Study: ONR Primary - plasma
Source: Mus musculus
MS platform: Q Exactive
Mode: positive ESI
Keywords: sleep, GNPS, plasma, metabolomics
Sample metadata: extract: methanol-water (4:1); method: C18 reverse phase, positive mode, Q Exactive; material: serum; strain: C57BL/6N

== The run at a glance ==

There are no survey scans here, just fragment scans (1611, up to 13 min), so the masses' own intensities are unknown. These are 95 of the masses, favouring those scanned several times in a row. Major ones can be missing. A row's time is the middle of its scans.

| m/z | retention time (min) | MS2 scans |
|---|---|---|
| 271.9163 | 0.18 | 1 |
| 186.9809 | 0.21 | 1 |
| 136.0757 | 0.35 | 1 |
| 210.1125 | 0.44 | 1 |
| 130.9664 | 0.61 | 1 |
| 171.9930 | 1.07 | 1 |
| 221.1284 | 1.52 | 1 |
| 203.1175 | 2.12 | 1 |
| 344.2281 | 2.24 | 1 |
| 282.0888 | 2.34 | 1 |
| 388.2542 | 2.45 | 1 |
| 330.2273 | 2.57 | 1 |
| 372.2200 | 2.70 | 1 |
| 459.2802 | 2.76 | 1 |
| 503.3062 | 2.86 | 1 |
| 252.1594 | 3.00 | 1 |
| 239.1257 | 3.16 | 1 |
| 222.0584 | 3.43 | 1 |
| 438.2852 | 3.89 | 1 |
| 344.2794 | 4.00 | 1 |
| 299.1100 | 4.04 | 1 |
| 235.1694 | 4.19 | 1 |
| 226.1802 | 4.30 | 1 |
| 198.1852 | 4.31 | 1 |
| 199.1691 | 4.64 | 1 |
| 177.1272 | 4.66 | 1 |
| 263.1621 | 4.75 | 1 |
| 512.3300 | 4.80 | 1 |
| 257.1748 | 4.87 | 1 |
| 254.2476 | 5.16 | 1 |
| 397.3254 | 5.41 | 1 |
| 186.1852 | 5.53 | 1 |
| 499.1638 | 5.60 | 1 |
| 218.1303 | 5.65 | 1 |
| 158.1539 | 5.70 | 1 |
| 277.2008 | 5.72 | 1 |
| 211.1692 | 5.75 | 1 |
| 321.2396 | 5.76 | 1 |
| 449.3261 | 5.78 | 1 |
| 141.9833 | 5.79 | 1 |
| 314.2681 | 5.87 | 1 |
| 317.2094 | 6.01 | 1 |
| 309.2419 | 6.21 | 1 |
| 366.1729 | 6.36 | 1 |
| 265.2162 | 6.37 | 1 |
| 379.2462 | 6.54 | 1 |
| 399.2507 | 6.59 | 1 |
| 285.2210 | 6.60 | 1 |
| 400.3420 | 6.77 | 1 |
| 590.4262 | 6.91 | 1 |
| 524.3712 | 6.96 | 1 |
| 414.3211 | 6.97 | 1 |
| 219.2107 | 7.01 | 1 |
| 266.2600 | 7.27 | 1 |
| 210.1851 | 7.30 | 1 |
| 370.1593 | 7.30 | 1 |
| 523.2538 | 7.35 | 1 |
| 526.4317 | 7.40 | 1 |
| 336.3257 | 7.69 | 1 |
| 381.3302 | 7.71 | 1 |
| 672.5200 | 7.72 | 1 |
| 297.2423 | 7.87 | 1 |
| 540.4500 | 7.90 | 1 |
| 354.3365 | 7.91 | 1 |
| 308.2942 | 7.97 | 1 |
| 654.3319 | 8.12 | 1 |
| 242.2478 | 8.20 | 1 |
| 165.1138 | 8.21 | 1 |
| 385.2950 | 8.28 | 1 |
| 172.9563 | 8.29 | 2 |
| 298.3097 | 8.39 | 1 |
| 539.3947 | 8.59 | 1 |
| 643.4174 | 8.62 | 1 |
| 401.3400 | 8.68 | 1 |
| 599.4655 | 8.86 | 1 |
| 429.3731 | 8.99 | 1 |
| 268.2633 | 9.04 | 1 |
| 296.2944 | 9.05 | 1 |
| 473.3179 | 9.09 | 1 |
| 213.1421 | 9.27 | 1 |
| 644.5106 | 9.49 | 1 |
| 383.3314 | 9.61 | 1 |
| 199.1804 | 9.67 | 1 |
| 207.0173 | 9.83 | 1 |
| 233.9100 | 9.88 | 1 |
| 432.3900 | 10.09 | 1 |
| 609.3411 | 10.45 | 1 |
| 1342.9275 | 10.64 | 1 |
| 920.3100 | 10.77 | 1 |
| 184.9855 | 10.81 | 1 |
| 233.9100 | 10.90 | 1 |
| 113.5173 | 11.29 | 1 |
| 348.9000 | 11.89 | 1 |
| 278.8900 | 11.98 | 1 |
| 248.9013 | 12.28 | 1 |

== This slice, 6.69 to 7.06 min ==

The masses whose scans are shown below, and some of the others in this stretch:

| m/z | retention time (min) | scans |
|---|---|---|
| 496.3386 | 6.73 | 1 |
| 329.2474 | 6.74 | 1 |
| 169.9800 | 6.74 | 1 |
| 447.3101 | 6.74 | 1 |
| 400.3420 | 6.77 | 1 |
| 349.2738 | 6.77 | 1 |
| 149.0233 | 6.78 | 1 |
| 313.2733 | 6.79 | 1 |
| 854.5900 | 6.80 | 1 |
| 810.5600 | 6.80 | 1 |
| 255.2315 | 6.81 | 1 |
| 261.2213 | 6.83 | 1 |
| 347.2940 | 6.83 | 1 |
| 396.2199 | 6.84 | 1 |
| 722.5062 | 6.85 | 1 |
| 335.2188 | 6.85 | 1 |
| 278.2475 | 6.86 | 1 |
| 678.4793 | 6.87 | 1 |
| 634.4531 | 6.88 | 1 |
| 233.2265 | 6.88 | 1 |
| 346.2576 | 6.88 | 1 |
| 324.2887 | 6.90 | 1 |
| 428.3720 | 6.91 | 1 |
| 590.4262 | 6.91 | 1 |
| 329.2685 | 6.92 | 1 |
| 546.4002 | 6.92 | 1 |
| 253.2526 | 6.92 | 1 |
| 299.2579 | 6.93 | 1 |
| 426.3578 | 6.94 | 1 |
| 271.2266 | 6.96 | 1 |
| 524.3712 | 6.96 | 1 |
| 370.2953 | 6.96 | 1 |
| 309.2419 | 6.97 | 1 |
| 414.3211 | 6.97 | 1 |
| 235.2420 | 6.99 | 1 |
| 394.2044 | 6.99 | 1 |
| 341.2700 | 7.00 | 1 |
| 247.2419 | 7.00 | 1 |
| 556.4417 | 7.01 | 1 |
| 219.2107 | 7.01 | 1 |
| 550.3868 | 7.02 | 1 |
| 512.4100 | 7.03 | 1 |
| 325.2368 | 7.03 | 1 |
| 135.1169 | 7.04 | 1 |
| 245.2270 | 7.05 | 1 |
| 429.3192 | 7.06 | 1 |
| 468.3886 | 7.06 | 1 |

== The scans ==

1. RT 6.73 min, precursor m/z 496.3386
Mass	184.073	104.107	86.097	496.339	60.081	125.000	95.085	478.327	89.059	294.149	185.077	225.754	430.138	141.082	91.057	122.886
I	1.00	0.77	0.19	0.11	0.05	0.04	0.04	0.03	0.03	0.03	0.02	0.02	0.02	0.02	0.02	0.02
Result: LPC 16:0, C24H50NO7P, [M+H]+; lysophosphatidylcholine by its class-specific fragments.
Peak assignments: 60.081 C3H10N+ | 86.097 C5H12N+ | 104.107 C5H14NO+ | 125.000 C2H6O4P+ | 184.073 C5H15NO4P+ | 496.339 C24H51NO7P+ (precursor)

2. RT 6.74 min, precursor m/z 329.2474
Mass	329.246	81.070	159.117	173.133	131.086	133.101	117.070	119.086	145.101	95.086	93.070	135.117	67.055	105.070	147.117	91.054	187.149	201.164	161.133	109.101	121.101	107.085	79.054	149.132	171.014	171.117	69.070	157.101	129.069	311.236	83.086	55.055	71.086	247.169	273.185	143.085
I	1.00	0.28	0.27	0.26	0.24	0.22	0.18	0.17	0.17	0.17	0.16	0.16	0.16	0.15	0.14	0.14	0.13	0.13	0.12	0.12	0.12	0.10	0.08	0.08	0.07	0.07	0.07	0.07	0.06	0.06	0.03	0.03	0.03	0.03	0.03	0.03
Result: Ion formula C22H33O2+; adduct and structure open.
Peak assignments: 55.055 C4H7+ | 67.055 C5H7+ | 69.070 C5H9+ | 71.086 C5H11+ | 79.054 C6H7+ | 81.070 C6H9+ | 83.086 C6H11+ | 91.054 C7H7+ | 93.070 C7H9+ | 95.086 C7H11+ | 105.070 C8H9+ | 107.085 C8H11+ | 109.101 C8H13+ | 117.070 C9H9+ | 119.086 C9H11+ | 121.101 C9H13+ | 129.069 C10H9+ | 131.086 C10H11+ | 133.101 C10H13+ | 135.117 C10H15+ | 143.085 C11H11+ | 145.101 C11H13+ | 147.117 C11H15+ | 149.132 C11H17+ | 157.101 C12H13+ | 159.117 C12H15+ | 161.133 C12H17+ | 171.117 C13H15+ | 173.133 C13H17+ | 187.149 C14H19+ | 201.164 C15H21+ | 247.169 C16H23O2+ (loss of C6H10) | 273.185 C18H25O2+ (loss of C4H8) | 311.236 C22H31O+ (loss of H2O) | 329.246 C22H33O2+ (precursor)

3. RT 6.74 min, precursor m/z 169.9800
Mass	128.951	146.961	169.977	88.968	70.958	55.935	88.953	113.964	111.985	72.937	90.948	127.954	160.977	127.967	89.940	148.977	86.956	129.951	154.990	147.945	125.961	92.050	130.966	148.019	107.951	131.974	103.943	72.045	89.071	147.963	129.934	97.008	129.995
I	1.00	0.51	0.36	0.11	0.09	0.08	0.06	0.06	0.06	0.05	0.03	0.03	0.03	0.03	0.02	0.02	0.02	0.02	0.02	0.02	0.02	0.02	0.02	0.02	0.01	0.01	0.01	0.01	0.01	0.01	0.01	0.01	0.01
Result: Reads as inorganic or metal-containing ion.

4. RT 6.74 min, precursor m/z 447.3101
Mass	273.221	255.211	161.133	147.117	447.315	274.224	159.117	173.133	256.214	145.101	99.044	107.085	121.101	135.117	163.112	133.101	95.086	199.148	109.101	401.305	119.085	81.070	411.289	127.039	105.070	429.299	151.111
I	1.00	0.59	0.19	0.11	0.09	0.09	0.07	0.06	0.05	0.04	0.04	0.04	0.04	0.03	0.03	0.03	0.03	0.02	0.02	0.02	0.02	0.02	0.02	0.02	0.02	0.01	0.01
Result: Ion formula C27H43O5+; adduct and structure open. Class: Steroids and steroid derivatives.
Peak assignments: 99.044 C5H7O2+ | 145.101 C11H13+ | 147.117 C11H15+ | 159.117 C12H15+ | 161.133 C12H17+ | 173.133 C13H17+ | 255.211 C19H27+ | 273.221 C19H29O+ | 447.315 C27H43O5+ (precursor)

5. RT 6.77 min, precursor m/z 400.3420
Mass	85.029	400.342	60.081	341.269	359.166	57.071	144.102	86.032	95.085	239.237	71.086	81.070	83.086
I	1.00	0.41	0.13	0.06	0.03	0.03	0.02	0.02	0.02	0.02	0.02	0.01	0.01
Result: Ion formula C23H46NO4+; adduct and structure open. Class: Fatty Acyls.
Peak assignments: 60.081 C3H10N+ | 85.029 C4H5O2+ | 341.269 C20H37O4+ (loss of C3H9N) | 400.342 C23H46NO4+ (precursor)

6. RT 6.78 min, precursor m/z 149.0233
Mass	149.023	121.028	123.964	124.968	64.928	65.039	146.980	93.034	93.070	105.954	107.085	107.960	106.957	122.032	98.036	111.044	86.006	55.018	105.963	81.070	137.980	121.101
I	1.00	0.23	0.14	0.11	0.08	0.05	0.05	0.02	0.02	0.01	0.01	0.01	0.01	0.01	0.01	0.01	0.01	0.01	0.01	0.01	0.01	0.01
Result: Ion formula C8H5O3+; adduct and structure open.

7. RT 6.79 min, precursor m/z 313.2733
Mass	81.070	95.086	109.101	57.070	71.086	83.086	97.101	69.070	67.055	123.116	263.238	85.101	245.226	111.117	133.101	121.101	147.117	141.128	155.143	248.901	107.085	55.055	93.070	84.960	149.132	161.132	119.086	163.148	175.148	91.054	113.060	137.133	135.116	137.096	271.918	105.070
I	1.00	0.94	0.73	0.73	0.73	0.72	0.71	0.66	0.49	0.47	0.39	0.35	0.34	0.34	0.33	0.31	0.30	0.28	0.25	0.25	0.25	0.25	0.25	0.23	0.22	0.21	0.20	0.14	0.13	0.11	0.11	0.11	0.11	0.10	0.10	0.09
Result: Ion formula C19H37O3+; adduct and structure open.
Peak assignments: 55.055 C4H7+ | 57.070 C4H9+ | 67.055 C5H7+ | 69.070 C5H9+ | 71.086 C5H11+ | 81.070 C6H9+ | 83.086 C6H11+ | 85.101 C6H13+ | 91.054 C7H7+ | 93.070 C7H9+ | 95.086 C7H11+ | 97.101 C7H13+ | 105.070 C8H9+ | 107.085 C8H11+ | 109.101 C8H13+ | 111.117 C8H15+ | 113.060 C6H9O2+ | 119.086 C9H11+ | 121.101 C9H13+ | 123.116 C9H15+ | 133.101 C10H13+ | 135.116 C10H15+ | 137.096 C9H13O+ | 137.133 C10H17+ | 141.128 C9H17O+ | 147.117 C11H15+ | 149.132 C11H17+ | 155.143 C10H19O+ | 161.132 C12H17+ | 163.148 C12H19+ | 245.226 C18H29+

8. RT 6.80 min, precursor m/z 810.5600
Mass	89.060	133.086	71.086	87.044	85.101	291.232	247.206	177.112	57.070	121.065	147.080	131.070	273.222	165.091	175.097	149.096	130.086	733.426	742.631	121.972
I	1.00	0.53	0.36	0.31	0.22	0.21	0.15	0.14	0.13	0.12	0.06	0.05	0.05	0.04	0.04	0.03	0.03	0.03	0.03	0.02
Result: Likely formula C41H76O14 ([M+NH4]+, ion C41H80NO14+). Class: Phenol ethers.
Peak assignments: 57.070 C4H9+ | 71.086 C5H11+ | 85.101 C6H13+ | 87.044 C4H7O2+ | 89.060 C4H9O2+ | 121.065 C8H9O+ | 131.070 C6H11O3+ | 133.086 C6H13O3+ | 147.080 C10H11O+ | 165.091 C10H13O2+ | 175.097 C8H15O4+ | 177.112 C8H17O4+ | 247.206 C17H27O+ | 273.222 C19H29O+ | 291.232 C19H31O2+
Ranked candidates for C41H76O14 [M+NH4]+: CCCCCCCCCc1ccc(OCCOCCOCCOCCOCCOCCOCCOCCOCCOCCOCCOCCOCCO)cc1, p=0.46 | CCCCCCC(C)(C)c1ccc(OCCOCCOCCOCCOCCOCCOCCOCCOCCOCCOCCOCCOCCO)cc1, p=0.07 | CCC(C)CCC(CC)c1ccc(OCCOCCOCCOCCOCCOCCOCCOCCOCCOCCOCCOCCOCCO)cc1, p=0.05 | CCCCCC(C)(CC)c1ccc(OCCOCCOCCOCCOCCOCCOCCOCCOCCOCCOCCOCCOCCO)cc1, p=0.04 | not listed, p=0.38

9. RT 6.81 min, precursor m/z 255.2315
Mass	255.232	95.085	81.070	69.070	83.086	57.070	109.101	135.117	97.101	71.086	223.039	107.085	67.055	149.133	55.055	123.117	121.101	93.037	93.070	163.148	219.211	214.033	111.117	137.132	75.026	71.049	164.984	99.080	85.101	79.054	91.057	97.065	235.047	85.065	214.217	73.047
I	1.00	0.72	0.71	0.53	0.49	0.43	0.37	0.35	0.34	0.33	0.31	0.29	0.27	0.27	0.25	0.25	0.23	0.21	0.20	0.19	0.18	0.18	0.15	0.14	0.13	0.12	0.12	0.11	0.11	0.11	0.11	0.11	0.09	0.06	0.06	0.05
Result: Ion formula C16H31O2+; adduct and structure open.
Peak assignments: 55.055 C4H7+ | 57.070 C4H9+ | 67.055 C5H7+ | 69.070 C5H9+ | 71.049 C4H7O+ | 71.086 C5H11+ | 79.054 C6H7+ | 81.070 C6H9+ | 83.086 C6H11+ | 85.065 C5H9O+ | 85.101 C6H13+ | 93.070 C7H9+ | 95.085 C7H11+ | 97.065 C6H9O+ | 97.101 C7H13+ | 99.080 C6H11O+ | 107.085 C8H11+ | 109.101 C8H13+ | 111.117 C8H15+ | 121.101 C9H13+ | 123.117 C9H15+ | 135.117 C10H15+ | 137.132 C10H17+ | 219.211 C16H27+ (loss of 2 H2O) | 255.232 C16H31O2+ (precursor)

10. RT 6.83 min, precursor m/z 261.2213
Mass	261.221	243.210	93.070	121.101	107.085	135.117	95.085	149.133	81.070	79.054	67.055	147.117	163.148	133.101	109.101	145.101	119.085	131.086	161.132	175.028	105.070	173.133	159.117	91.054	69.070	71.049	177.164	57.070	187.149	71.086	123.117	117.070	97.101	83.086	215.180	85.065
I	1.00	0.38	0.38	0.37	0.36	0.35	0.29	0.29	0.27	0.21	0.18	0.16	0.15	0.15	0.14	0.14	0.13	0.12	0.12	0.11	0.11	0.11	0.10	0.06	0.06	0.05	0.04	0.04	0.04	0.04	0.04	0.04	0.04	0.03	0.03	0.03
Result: Ion formula C18H29O+; adduct and structure open.
Peak assignments: 57.070 C4H9+ | 67.055 C5H7+ | 69.070 C5H9+ | 71.049 C4H7O+ | 71.086 C5H11+ | 79.054 C6H7+ | 81.070 C6H9+ | 83.086 C6H11+ | 85.065 C5H9O+ | 91.054 C7H7+ | 93.070 C7H9+ | 95.085 C7H11+ | 97.101 C7H13+ | 105.070 C8H9+ | 107.085 C8H11+ | 109.101 C8H13+ | 117.070 C9H9+ | 119.085 C9H11+ | 121.101 C9H13+ | 123.117 C9H15+ | 131.086 C10H11+ | 133.101 C10H13+ | 135.117 C10H15+ | 145.101 C11H13+ | 147.117 C11H15+ | 149.133 C11H17+ | 159.117 C12H15+ | 161.132 C12H17+ | 163.148 C12H19+ (loss of C6H10O) | 173.133 C13H17+ (loss of C5H12O) | 177.164 C13H21+ (loss of C5H8O) | 187.149 C14H19+ (loss of C4H10O) | 215.180 C16H23+ (loss of C2H6O) | 243.210 C18H27+ (loss of H2O) | 261.221 C18H29O+ (precursor)

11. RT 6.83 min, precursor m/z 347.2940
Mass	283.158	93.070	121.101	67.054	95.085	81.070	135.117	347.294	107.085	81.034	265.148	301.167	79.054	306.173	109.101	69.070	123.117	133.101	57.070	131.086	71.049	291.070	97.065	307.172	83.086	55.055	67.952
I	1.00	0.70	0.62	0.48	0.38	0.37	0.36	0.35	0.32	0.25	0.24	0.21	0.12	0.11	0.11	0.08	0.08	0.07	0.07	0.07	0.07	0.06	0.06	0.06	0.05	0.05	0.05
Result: Ion formula C23H39O2+; adduct and structure open.
Peak assignments: 55.055 C4H7+ | 57.070 C4H9+ | 67.054 C5H7+ | 69.070 C5H9+ | 71.049 C4H7O+ | 79.054 C6H7+ | 81.034 C5H5O+ | 81.070 C6H9+ | 83.086 C6H11+ | 93.070 C7H9+ | 95.085 C7H11+ | 97.065 C6H9O+ | 107.085 C8H11+ | 109.101 C8H13+ | 121.101 C9H13+ | 123.117 C9H15+ | 131.086 C10H11+ | 133.101 C10H13+ | 135.117 C10H15+ | 347.294 C23H39O2+ (precursor)

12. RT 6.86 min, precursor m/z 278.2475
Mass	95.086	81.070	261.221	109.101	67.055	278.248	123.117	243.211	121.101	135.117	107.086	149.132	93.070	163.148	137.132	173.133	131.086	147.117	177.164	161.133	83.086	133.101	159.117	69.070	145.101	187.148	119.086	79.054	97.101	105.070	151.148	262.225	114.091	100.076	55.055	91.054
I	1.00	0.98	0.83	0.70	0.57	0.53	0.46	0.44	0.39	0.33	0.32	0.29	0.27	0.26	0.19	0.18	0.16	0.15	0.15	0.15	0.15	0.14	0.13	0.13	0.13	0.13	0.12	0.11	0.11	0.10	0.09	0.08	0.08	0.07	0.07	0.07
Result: Ion formula C18H32NO+; adduct and structure open.
Peak assignments: 55.055 C4H7+ | 67.055 C5H7+ | 69.070 C5H9+ | 79.054 C6H7+ | 81.070 C6H9+ | 83.086 C6H11+ | 91.054 C7H7+ | 93.070 C7H9+ | 95.086 C7H11+ | 97.101 C7H13+ | 100.076 C5H10NO+ | 105.070 C8H9+ | 107.086 C8H11+ | 109.101 C8H13+ | 114.091 C6H12NO+ | 119.086 C9H11+ | 121.101 C9H13+ | 123.117 C9H15+ | 131.086 C10H11+ | 133.101 C10H13+ | 135.117 C10H15+ | 137.132 C10H17+ | 145.101 C11H13+ | 147.117 C11H15+ | 149.132 C11H17+ | 151.148 C11H19+ | 161.133 C12H17+ | 163.148 C12H19+ | 177.164 C13H21+ | 243.211 C18H27+ (loss of H2O + NH3) | 261.221 C18H29O+ (loss of NH3) | 278.248 C18H32NO+ (precursor)

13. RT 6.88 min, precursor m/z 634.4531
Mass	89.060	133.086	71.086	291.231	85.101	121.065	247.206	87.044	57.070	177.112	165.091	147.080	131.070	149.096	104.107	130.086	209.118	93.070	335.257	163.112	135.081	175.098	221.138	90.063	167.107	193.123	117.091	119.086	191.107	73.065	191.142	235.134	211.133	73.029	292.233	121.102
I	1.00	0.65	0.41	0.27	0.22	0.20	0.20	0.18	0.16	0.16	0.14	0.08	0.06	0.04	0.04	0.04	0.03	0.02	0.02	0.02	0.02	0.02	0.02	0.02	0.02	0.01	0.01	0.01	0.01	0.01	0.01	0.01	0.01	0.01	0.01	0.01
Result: [M+NH4]+, C33H60O10, CCCCCCCCCc1ccc(OCCOCCOCCOCCOCCOCCOCCOCCOCCO)cc1, Nonoxynol-9 [level 2].
Peak assignments: 57.070 C4H9+ from *CCCC | 71.086 C5H11+ from *CCCCC | 85.101 C6H13+ from *CCCCCC | 87.044 C4H7O2+ | 89.060 C4H9O2+ from *CCOCCO | 93.070 C7H9+ | 119.086 C9H11+ | 121.065 C8H9O+ | 131.070 C6H11O3+ | 133.086 C6H13O3+ from *CCOCCOCCO | 135.081 C9H11O+ | 147.080 C10H11O+ | 149.096 C10H13O+ | 163.112 C11H15O+ | 165.091 C10H13O2+ | 177.112 C8H17O4+ from *CCOCCOCCOCCO | 191.107 C12H15O2+ | 193.123 C12H17O2+ | 209.118 C12H17O3+ | 211.133 C12H19O3+ | 221.138 C10H21O5+ from *CCOCCOCCOCCOCCO | 247.206 C17H27O+ from *CCOc1ccc(CCCCCCCCC)cc1 | 291.231 C19H31O2+ from *CCOCCOc1ccc(CCCCCCCCC)cc1

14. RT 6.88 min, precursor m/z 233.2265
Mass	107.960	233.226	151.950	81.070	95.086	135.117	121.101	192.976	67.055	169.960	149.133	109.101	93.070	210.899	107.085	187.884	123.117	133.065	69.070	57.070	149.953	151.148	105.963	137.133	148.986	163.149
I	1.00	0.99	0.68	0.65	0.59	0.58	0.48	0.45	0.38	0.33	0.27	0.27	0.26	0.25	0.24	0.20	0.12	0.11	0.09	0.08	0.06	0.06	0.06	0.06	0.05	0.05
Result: Ion formula C17H29+; adduct and structure open.
Peak assignments: 57.070 C4H9+ | 67.055 C5H7+ | 69.070 C5H9+ | 81.070 C6H9+ | 93.070 C7H9+ | 95.086 C7H11+ | 107.085 C8H11+ | 109.101 C8H13+ | 121.101 C9H13+ | 123.117 C9H15+ | 135.117 C10H15+ (loss of C7H14) | 137.133 C10H17+ (loss of C7H12) | 149.133 C11H17+ (loss of C6H12) | 151.148 C11H19+ (loss of C6H10) | 163.149 C12H19+ (loss of C5H10) | 233.226 C17H29+ (precursor)
Ranked candidates for C17H30O [M+H-H2O]+: C=CCCCCCC(O)C=CC=CCCCCC (in silico), p=0.05 | heptadeca-3,7,9-trien-6-ol, CCC=CCC(O)C=CC=CCCCCCCC, p=0.04 | not listed, p=0.91

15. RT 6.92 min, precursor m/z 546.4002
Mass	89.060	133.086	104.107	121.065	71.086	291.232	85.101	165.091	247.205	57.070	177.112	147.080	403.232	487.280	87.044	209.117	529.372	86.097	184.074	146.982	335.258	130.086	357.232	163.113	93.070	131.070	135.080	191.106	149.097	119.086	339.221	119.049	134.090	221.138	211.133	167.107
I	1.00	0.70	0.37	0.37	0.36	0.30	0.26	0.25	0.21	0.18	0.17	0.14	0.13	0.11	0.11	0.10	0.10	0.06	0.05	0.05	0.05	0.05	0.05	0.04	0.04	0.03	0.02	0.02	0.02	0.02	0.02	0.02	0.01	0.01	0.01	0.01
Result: Ion formula C29H56NO8+; adduct and structure open. Class: Phenol ethers.
Peak assignments: 57.070 C4H9+ | 71.086 C5H11+ | 85.101 C6H13+ | 87.044 C4H7O2+ | 93.070 C7H9+ | 121.065 C8H9O+ | 147.080 C10H11O+ | 163.113 C11H15O+ | 165.091 C10H13O2+ | 209.117 C12H17O3+ | 247.205 C17H27O+ | 291.232 C19H31O2+ | 403.232 C20H35O8+ | 529.372 C29H53O8+ (loss of NH3)

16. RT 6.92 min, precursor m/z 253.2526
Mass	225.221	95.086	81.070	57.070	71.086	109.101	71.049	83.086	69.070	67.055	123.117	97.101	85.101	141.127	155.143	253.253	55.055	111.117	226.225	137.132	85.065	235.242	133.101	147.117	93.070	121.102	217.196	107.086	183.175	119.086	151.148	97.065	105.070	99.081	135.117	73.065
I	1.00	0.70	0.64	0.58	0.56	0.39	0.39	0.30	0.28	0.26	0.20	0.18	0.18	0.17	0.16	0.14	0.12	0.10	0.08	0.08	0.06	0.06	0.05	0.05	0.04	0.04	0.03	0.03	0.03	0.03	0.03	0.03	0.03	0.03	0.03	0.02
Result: Ion formula C17H33O+; adduct and structure open.
Peak assignments: 55.055 C4H7+ | 57.070 C4H9+ | 67.055 C5H7+ | 69.070 C5H9+ | 71.049 C4H7O+ | 71.086 C5H11+ | 81.070 C6H9+ | 83.086 C6H11+ | 85.065 C5H9O+ | 85.101 C6H13+ | 93.070 C7H9+ | 95.086 C7H11+ | 97.101 C7H13+ | 109.101 C8H13+ | 111.117 C8H15+ | 123.117 C9H15+ | 137.132 C10H17+ | 141.127 C9H17O+ | 155.143 C10H19O+ (loss of C7H14) | 225.221 C15H29O+ (loss of C2H4) | 235.242 C17H31+ (loss of H2O) | 253.253 C17H33O+ (precursor)
Ranked candidates for C17H34O2 [M+H-H2O]+: 4-hydroxyheptadecan-6-one, CCCCCCCCCCCC(=O)CC(O)CCC, p=0.17 | FA 17:0, CCCCCCCCCCCCCCCCC(=O)O, p=0.03 | 1-hydroxyheptadecan-4-one, CCCCCCCCCCCCCC(=O)CCCO, p=0.03 | not listed, p=0.77

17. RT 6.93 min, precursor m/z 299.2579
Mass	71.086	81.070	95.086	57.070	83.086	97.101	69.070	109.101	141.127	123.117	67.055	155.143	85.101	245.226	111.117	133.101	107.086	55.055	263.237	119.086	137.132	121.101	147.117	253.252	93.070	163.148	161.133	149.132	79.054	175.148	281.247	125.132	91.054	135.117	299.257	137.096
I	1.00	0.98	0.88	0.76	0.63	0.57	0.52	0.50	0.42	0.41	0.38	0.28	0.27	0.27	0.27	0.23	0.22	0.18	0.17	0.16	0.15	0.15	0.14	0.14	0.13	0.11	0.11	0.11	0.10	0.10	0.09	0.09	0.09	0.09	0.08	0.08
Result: Likely formula C18H34O3 ([M+H]+, ion C18H35O3+). Class: Fatty Acyls.
Peak assignments: 55.055 C4H7+ | 57.070 C4H9+ | 67.055 C5H7+ | 69.070 C5H9+ | 71.086 C5H11+ | 79.054 C6H7+ | 81.070 C6H9+ | 83.086 C6H11+ | 85.101 C6H13+ | 91.054 C7H7+ | 93.070 C7H9+ | 95.086 C7H11+ | 97.101 C7H13+ | 107.086 C8H11+ | 109.101 C8H13+ | 111.117 C8H15+ | 119.086 C9H11+ | 121.101 C9H13+ | 123.117 C9H15+ | 125.132 C9H17+ | 133.101 C10H13+ | 135.117 C10H15+ | 137.096 C9H13O+ | 137.132 C10H17+ | 141.127 C9H17O+ | 147.117 C11H15+ | 149.132 C11H17+ | 155.143 C10H19O+ | 161.133 C12H17+ | 163.148 C12H19+ | 245.226 C18H29+ (loss of 3 H2O) | 253.252 C17H33O+ (loss of CH2O2) | 263.237 C18H31O+ (loss of 2 H2O) | 281.247 C18H33O2+ (loss of H2O) | 299.257 C18H35O3+ (precursor)
Ranked candidates for C18H34O3 [M+H]+: 9-Oxooctadecanoic acid, CCCCCCCCCC(=O)CCCCCCCC(=O)O, p=0.46 | 10-Oxooctadecanoic acid, CCCCCCCCC(=O)CCCCCCCCC(=O)O, p=0.05 | FA 18:1+1O, CCCCCCCCC1OC1CCCCCCCC(=O)O, p=0.04 | not listed, p=0.45

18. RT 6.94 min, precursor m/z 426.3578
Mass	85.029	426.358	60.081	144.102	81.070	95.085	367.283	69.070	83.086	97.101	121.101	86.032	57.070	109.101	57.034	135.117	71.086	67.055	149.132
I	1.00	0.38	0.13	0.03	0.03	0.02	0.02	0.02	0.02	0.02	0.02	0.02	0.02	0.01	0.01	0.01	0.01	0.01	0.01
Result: Ion formula C25H48NO4+; adduct and structure open. Class: Fatty Acyls.
Peak assignments: 60.081 C3H10N+ | 85.029 C4H5O2+ | 426.358 C25H48NO4+ (precursor)

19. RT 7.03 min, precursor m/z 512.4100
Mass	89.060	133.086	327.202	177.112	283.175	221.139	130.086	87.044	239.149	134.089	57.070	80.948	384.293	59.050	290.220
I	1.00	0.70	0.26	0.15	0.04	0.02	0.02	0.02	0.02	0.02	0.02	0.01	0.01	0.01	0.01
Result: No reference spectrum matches. No formula scored well. Fragments with one fitting formula: 133.086 C6H13O3+, 89.060 C4H9O2+. Commonly read as 133.086 (polyethylene glycol unit), 89.060 (polyethylene glycol unit), though other structures fit.

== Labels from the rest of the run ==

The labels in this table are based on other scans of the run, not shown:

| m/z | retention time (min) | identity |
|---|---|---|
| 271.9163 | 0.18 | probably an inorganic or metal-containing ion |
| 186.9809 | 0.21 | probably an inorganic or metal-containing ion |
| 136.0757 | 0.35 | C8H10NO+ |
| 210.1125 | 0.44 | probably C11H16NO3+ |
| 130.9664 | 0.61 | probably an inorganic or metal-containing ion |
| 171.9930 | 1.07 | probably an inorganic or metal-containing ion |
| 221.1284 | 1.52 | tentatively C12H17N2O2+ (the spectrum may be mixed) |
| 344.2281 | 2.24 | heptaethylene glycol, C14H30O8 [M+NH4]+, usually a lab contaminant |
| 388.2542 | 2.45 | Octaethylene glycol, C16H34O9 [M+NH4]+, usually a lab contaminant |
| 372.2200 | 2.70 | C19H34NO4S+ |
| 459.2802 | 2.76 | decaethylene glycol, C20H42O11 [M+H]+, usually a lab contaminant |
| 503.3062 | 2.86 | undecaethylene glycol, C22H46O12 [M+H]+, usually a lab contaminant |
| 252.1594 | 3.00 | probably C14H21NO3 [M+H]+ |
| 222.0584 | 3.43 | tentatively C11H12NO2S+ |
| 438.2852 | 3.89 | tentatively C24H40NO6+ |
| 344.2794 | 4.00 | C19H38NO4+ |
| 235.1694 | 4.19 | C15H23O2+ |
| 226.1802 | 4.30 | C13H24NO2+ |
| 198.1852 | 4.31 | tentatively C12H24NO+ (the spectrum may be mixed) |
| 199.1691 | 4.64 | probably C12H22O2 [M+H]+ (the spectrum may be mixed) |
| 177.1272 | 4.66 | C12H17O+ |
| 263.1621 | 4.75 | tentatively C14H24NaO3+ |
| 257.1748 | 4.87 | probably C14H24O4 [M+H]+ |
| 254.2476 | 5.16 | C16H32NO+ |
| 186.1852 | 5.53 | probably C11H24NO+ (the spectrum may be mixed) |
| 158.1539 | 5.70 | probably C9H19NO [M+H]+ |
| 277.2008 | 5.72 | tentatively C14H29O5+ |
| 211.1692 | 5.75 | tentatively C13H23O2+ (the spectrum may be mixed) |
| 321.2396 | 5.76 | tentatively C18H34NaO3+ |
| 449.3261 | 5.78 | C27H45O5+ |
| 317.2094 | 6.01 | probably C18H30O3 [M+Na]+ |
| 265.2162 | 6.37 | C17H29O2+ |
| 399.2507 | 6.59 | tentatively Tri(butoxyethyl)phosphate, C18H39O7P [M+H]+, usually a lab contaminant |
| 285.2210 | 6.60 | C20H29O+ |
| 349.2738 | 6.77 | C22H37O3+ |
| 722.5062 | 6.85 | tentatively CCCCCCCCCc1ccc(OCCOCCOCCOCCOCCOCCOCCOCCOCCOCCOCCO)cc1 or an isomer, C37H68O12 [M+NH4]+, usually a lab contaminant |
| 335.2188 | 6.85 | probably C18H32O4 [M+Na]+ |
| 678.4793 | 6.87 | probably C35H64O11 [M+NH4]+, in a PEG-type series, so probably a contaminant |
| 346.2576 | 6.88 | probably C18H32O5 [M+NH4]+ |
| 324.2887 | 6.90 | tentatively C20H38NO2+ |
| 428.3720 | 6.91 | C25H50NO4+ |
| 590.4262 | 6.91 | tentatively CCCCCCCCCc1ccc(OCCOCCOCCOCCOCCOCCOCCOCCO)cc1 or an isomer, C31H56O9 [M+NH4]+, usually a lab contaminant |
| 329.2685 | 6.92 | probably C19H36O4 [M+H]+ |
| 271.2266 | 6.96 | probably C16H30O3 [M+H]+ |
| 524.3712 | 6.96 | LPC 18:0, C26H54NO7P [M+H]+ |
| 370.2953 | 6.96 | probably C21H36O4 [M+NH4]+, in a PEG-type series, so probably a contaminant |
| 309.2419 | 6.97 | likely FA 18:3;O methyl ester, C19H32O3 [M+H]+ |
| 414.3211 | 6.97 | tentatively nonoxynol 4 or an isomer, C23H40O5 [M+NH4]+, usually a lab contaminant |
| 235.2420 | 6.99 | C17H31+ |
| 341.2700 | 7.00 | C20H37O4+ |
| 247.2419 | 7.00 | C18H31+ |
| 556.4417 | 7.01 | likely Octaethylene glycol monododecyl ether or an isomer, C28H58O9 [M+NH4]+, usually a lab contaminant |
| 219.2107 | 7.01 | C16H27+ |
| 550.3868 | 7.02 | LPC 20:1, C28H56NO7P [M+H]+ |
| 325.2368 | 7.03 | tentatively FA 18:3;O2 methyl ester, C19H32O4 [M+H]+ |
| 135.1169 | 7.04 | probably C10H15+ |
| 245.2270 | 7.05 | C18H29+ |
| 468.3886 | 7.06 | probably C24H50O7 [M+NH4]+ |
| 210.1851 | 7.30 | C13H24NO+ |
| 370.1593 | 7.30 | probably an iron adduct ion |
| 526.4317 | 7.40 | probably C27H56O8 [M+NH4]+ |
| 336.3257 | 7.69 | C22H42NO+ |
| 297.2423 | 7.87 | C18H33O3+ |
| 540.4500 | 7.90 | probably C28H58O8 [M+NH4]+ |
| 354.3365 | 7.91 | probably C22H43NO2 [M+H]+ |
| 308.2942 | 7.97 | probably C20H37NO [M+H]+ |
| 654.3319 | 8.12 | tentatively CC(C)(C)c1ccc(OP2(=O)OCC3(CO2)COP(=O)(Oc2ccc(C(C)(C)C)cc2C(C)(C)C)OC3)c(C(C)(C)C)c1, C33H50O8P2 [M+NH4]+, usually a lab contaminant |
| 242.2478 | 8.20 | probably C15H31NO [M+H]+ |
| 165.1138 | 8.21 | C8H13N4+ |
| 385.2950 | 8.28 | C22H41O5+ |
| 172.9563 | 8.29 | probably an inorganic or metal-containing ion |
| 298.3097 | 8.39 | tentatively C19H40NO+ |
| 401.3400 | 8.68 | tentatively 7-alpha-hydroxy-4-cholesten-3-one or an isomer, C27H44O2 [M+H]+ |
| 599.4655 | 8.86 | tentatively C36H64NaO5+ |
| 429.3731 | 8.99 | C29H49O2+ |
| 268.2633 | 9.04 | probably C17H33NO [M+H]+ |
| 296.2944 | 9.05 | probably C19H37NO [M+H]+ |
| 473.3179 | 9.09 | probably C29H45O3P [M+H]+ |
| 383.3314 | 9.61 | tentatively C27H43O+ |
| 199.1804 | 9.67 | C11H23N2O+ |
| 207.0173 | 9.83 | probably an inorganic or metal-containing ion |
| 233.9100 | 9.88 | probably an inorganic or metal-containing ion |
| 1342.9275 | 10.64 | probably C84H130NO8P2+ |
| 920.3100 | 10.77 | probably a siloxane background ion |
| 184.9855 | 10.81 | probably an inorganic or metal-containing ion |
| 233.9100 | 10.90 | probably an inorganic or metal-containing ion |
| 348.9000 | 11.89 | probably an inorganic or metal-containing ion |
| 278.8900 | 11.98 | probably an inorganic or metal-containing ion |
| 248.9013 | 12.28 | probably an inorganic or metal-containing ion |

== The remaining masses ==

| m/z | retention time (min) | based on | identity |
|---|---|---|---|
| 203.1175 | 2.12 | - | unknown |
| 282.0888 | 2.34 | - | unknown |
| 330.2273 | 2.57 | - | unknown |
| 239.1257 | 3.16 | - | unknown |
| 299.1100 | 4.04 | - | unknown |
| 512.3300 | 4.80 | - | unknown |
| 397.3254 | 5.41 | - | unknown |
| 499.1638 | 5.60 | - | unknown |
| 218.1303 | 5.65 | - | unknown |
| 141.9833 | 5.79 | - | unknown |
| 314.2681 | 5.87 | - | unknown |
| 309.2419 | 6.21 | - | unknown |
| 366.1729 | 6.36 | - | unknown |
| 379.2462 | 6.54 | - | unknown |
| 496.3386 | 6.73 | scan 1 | LPC 16:0, C24H50NO7P [M+H]+ |
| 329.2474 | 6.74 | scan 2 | C22H33O2+ |
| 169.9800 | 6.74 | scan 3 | probably an inorganic or metal-containing ion |
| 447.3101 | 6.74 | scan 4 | C27H43O5+ |
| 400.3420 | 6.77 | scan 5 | C23H46NO4+ |
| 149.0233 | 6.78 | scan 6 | probably C8H5O3+ |
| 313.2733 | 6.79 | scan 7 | C19H37O3+ |
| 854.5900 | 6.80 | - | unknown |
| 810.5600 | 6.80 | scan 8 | probably C41H76O14 [M+NH4]+ |
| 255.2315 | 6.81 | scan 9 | C16H31O2+ |
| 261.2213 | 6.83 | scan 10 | C18H29O+ |
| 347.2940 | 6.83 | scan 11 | C23H39O2+ |
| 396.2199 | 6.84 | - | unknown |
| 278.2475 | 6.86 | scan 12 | C18H32NO+ |
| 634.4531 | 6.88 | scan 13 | putatively Nonoxynol-9, C33H60O10 [M+NH4]+, usually a lab contaminant |
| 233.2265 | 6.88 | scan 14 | C17H29+ |
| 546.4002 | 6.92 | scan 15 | C29H56NO8+, in a PEG-type series, so probably a contaminant |
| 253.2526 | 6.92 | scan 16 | C17H33O+ |
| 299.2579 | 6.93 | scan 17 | probably C18H34O3 [M+H]+ |
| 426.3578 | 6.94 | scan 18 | C25H48NO4+ |
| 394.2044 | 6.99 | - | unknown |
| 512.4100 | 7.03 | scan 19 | unknown |
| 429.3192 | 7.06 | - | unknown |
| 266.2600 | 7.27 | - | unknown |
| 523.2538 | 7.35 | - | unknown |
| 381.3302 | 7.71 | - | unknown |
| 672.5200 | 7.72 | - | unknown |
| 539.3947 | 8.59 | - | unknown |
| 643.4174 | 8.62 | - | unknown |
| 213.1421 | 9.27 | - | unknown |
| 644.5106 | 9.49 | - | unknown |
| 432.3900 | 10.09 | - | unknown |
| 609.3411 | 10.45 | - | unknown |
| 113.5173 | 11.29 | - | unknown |